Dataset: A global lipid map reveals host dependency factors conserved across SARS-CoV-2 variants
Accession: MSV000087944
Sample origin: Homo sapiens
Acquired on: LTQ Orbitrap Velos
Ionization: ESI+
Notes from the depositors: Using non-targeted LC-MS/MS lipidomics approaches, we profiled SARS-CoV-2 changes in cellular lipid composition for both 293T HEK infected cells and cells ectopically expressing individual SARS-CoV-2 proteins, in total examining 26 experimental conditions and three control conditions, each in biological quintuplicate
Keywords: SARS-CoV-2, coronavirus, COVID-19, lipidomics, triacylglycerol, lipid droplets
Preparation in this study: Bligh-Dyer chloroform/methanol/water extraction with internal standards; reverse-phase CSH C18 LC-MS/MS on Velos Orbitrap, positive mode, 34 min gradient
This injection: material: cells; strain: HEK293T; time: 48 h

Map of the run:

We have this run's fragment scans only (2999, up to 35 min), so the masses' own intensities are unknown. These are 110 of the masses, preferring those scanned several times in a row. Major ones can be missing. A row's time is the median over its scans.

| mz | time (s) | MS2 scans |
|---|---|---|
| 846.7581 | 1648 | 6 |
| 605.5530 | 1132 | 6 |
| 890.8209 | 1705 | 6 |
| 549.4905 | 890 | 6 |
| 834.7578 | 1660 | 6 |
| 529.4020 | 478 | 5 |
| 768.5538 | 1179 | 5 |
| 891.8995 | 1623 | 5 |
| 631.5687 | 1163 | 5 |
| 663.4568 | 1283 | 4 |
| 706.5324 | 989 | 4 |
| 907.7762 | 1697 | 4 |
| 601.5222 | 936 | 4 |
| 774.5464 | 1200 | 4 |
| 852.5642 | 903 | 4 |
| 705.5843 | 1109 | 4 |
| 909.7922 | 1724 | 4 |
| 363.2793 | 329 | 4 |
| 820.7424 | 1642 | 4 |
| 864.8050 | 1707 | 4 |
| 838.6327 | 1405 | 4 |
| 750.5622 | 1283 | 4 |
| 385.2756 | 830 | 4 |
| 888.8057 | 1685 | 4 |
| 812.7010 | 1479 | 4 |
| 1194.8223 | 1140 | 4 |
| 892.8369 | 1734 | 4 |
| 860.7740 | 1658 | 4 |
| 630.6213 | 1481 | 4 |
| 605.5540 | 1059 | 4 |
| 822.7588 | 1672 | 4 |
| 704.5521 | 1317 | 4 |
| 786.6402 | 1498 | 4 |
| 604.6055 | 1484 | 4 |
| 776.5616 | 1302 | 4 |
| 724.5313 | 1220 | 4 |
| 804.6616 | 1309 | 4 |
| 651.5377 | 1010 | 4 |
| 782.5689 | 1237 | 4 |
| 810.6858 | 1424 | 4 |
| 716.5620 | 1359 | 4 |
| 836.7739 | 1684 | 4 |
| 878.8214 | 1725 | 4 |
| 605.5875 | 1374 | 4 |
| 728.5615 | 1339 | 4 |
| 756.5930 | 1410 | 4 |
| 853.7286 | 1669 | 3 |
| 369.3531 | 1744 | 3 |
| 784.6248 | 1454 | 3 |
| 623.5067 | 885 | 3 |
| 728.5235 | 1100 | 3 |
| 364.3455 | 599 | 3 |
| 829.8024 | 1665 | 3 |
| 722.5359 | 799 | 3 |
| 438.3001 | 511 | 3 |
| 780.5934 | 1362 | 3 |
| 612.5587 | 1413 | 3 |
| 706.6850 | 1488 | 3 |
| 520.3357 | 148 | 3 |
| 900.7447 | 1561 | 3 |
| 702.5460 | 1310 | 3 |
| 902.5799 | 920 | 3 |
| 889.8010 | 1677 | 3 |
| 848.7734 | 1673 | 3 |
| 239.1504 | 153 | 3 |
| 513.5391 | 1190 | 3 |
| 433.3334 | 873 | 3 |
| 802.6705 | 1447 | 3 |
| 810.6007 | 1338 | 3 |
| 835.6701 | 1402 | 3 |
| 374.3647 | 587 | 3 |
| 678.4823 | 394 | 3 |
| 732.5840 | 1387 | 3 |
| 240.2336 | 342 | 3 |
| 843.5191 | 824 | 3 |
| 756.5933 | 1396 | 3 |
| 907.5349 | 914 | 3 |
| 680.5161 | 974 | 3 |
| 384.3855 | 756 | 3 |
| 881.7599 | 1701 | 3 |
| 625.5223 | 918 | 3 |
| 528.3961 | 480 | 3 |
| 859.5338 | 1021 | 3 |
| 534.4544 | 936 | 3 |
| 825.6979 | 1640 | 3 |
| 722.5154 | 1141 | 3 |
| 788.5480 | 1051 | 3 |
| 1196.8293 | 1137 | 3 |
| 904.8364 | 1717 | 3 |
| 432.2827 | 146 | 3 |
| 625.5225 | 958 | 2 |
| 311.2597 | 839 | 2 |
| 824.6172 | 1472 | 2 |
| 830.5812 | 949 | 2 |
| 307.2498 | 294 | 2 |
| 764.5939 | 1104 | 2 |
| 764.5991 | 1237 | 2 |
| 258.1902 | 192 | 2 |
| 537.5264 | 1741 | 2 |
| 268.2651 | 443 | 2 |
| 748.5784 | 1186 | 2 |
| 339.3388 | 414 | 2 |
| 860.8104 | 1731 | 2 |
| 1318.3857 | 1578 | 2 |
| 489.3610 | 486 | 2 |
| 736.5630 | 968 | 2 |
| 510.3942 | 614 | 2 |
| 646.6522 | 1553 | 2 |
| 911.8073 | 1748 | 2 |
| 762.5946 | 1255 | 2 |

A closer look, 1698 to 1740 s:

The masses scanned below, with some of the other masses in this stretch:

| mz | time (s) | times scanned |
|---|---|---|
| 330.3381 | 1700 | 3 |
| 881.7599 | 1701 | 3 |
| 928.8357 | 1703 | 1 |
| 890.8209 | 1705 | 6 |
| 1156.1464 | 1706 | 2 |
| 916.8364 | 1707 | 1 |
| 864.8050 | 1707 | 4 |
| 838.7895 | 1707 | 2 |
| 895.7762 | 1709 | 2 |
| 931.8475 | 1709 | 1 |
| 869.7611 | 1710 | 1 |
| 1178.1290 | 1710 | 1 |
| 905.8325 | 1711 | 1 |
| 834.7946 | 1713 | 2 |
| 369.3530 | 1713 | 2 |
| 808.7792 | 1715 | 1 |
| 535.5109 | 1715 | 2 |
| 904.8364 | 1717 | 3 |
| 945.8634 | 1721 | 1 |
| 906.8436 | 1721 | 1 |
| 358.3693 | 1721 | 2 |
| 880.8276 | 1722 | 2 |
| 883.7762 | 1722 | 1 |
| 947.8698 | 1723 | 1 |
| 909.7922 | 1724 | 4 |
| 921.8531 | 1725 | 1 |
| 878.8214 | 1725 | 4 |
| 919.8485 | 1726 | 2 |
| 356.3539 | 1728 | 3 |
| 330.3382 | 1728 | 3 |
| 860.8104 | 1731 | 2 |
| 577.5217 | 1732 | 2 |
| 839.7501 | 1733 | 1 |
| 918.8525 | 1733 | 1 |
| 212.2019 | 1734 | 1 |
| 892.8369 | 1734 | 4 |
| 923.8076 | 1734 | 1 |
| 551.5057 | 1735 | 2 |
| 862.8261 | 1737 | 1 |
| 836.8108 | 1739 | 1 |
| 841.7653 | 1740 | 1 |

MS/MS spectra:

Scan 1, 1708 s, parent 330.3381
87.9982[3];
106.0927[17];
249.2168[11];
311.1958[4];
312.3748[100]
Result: Ion formula C20H44NO2+; adduct and structure open. Some main peaks are unassigned, so the spectrum may be mixed.

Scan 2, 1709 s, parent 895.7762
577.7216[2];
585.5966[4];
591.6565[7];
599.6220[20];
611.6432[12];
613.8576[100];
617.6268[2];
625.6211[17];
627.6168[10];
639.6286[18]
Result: Ion formula C56H104NaO6+; adduct and structure open. This scan alone may not settle the call.

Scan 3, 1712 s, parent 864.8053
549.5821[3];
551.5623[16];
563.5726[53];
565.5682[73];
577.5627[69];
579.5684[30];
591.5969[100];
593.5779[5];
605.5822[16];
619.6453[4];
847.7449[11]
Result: Ion formula C54H106NO6+; adduct and structure open. This scan alone may not settle the call.

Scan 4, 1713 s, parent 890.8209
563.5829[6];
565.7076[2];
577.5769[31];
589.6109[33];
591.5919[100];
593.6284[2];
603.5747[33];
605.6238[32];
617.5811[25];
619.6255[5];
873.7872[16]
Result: Best ion formula, uncertain: C56H108NO6+.

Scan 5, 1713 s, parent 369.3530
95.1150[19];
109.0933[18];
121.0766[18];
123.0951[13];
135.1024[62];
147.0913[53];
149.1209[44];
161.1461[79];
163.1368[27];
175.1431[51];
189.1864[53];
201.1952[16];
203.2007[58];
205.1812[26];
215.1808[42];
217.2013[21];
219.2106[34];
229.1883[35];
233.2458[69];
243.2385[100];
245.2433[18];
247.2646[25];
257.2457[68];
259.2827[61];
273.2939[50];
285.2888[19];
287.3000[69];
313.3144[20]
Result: Ion formula C27H45+; adduct and structure open. This scan alone may not settle the call. Some main peaks are unassigned, so the spectrum may be mixed.

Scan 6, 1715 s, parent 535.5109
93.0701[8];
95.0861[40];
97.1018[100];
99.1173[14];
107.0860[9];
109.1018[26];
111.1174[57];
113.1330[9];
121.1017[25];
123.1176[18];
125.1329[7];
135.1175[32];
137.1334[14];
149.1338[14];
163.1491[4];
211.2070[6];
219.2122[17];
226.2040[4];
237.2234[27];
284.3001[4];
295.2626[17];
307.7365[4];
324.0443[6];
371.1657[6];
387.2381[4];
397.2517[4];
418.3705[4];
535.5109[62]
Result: Best ion formula, uncertain: C35H67O3+. Estimated probability 0.58.

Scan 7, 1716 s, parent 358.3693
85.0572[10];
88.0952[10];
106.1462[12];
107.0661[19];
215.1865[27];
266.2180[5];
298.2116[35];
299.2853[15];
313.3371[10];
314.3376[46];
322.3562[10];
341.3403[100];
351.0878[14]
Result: Ion formula C22H48NO2+; adduct and structure open.

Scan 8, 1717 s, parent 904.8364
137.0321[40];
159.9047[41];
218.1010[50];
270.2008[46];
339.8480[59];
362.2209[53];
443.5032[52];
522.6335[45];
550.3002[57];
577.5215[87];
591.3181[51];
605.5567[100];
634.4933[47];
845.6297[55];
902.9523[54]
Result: Ion formula C57H110NO6+; adduct and structure open.

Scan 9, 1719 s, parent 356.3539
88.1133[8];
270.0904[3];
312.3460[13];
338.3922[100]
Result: Ion formula C22H46NO2+; adduct and structure open. Some main peaks are unassigned, so the spectrum may be mixed.

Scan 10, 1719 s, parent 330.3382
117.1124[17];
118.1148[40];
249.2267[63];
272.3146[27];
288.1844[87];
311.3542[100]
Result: Best ion formula, uncertain: C20H44NO2+. Some main peaks are unassigned, so the spectrum may be mixed.

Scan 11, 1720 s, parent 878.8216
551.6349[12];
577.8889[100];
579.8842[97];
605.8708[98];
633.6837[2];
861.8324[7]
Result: Best ion formula, uncertain: C55H108NO6+. This scan alone may not settle the call. Some main peaks are unassigned, so the spectrum may be mixed.

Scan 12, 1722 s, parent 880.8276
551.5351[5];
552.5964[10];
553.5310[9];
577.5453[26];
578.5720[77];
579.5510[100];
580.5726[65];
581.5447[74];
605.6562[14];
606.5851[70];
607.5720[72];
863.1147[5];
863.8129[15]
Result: Best ion formula, uncertain: C55H108NO6+. The selected precursor is its M+2 isotope peak.

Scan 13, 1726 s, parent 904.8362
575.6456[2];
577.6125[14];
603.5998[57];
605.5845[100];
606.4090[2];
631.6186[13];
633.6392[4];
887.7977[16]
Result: Best ion formula, uncertain: C57H110NO6+.

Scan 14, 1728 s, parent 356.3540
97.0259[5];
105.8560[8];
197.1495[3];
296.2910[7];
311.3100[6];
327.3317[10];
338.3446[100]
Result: Likely formula C22H45NO2 ([M+H]+, ion C22H46NO2+). Estimated probability 0.90.

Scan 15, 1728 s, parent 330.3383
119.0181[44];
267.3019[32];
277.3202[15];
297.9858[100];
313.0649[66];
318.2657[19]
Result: Best ion formula, uncertain: C20H44NO2+. Some main peaks are unassigned, so the spectrum may be mixed.

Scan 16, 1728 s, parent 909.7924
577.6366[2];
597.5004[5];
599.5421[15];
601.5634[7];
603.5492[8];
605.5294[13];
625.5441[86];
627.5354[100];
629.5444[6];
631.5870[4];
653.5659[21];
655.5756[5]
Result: Likely formula C57H106O6 ([M+Na]+, ion C57H106NaO6+). Estimated probability 0.89. Class: Glycerolipids. This scan alone may not settle the call.

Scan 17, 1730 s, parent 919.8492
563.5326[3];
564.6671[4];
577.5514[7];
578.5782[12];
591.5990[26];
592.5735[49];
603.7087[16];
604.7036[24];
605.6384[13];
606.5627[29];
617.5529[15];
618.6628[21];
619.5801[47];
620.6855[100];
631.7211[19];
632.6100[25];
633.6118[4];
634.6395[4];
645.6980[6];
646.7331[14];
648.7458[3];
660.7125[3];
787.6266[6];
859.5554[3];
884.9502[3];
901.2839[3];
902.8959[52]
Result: Best ion formula, uncertain: C57H111N2O6+. This ion alone may not settle the call. Estimated probability 0.76.

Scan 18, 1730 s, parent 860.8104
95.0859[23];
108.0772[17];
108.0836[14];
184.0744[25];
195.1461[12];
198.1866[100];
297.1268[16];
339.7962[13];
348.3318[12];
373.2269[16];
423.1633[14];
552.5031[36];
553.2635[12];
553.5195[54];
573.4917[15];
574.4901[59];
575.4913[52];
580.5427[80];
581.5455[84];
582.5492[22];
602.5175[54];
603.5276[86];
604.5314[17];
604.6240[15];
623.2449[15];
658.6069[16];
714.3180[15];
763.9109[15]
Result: Peaks explained: 552.5031 C34H66NO4+, 198.1866 C12H24NO+, 95.0859 C7H11+. Best ion formula, uncertain: C55H106NO5+.

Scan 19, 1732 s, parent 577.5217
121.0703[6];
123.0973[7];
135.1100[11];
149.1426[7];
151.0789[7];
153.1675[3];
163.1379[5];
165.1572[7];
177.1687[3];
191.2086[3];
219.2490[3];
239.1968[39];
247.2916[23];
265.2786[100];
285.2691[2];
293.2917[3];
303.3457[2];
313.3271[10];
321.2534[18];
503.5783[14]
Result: Best ion formula, uncertain: C37H69O4+. This scan alone may not settle the call. Some main peaks are unassigned, so the spectrum may be mixed.

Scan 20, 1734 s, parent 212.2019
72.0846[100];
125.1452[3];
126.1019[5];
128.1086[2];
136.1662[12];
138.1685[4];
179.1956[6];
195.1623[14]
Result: Best ion formula, uncertain: C13H26NO+. Some main peaks are unassigned, so the spectrum may be mixed.

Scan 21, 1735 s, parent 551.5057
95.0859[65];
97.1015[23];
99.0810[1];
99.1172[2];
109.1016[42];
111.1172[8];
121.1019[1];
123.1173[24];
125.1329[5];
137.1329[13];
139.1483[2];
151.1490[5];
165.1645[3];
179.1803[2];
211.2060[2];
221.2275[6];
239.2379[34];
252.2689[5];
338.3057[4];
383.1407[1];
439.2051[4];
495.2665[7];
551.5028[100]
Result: Fragments: 109.1016 C8H13+, 95.0859 C7H11+. Ion formula C35H67O4+; adduct and structure open. Estimated probability 1.00. Class: Glycerolipids.

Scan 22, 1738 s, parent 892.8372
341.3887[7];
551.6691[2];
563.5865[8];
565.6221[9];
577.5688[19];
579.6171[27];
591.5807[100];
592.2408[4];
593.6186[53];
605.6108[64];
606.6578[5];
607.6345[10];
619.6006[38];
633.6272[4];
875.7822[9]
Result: Best ion formula, uncertain: C56H110NO6+.

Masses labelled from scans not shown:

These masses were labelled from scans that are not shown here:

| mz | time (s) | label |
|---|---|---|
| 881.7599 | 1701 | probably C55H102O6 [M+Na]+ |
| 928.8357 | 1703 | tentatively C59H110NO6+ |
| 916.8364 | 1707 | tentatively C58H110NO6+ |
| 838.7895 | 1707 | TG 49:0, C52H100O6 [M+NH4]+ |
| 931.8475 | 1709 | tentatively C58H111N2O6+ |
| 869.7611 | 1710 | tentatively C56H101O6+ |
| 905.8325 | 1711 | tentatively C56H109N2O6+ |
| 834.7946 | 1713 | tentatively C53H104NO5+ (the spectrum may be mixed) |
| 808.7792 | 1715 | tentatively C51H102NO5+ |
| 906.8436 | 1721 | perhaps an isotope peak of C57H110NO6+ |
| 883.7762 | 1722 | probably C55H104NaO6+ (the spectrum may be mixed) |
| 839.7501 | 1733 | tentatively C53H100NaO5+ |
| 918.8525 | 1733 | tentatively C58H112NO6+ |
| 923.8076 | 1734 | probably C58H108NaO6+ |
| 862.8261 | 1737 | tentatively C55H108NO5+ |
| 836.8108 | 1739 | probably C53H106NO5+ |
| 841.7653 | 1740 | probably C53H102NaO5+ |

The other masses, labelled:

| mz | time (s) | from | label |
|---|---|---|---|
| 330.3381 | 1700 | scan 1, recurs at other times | probably C20H44NO2+ (the spectrum may be mixed) (perhaps background, or a peak's tail) |
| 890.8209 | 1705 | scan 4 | tentatively C56H108NO6+ |
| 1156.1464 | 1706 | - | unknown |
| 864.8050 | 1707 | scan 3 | probably C54H106NO6+ |
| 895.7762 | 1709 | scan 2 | probably C56H104NaO6+ |
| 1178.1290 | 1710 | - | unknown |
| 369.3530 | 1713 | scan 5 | probably C27H45+ (the spectrum may be mixed) |
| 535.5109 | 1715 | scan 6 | tentatively C35H67O3+ |
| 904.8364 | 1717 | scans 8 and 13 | probably C57H110NO6+ |
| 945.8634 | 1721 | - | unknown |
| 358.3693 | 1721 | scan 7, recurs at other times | probably C22H48NO2+ (perhaps background, or a peak's tail) |
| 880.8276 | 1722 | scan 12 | perhaps an isotope peak of C55H108NO6+ |
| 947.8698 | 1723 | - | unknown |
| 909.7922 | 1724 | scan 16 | probably C57H106O6 [M+Na]+ |
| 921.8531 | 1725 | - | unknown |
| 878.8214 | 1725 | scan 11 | tentatively C55H108NO6+ (the spectrum may be mixed) |
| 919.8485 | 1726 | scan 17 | tentatively C57H111N2O6+ |
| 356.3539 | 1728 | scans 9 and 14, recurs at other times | probably C22H45NO2 [M+H]+ (perhaps background, or a peak's tail) |
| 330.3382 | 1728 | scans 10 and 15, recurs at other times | tentatively C20H44NO2+ (the spectrum may be mixed) (perhaps background, or a peak's tail) |
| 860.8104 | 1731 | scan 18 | tentatively C55H106NO5+ |
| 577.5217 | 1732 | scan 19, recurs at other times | tentatively C37H69O4+ (the spectrum may be mixed) (perhaps background, or a peak's tail) |
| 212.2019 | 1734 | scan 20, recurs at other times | tentatively C13H26NO+ (the spectrum may be mixed) (perhaps background, or a peak's tail) |
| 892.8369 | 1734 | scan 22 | tentatively C56H110NO6+ |
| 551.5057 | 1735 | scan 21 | C35H67O4+ |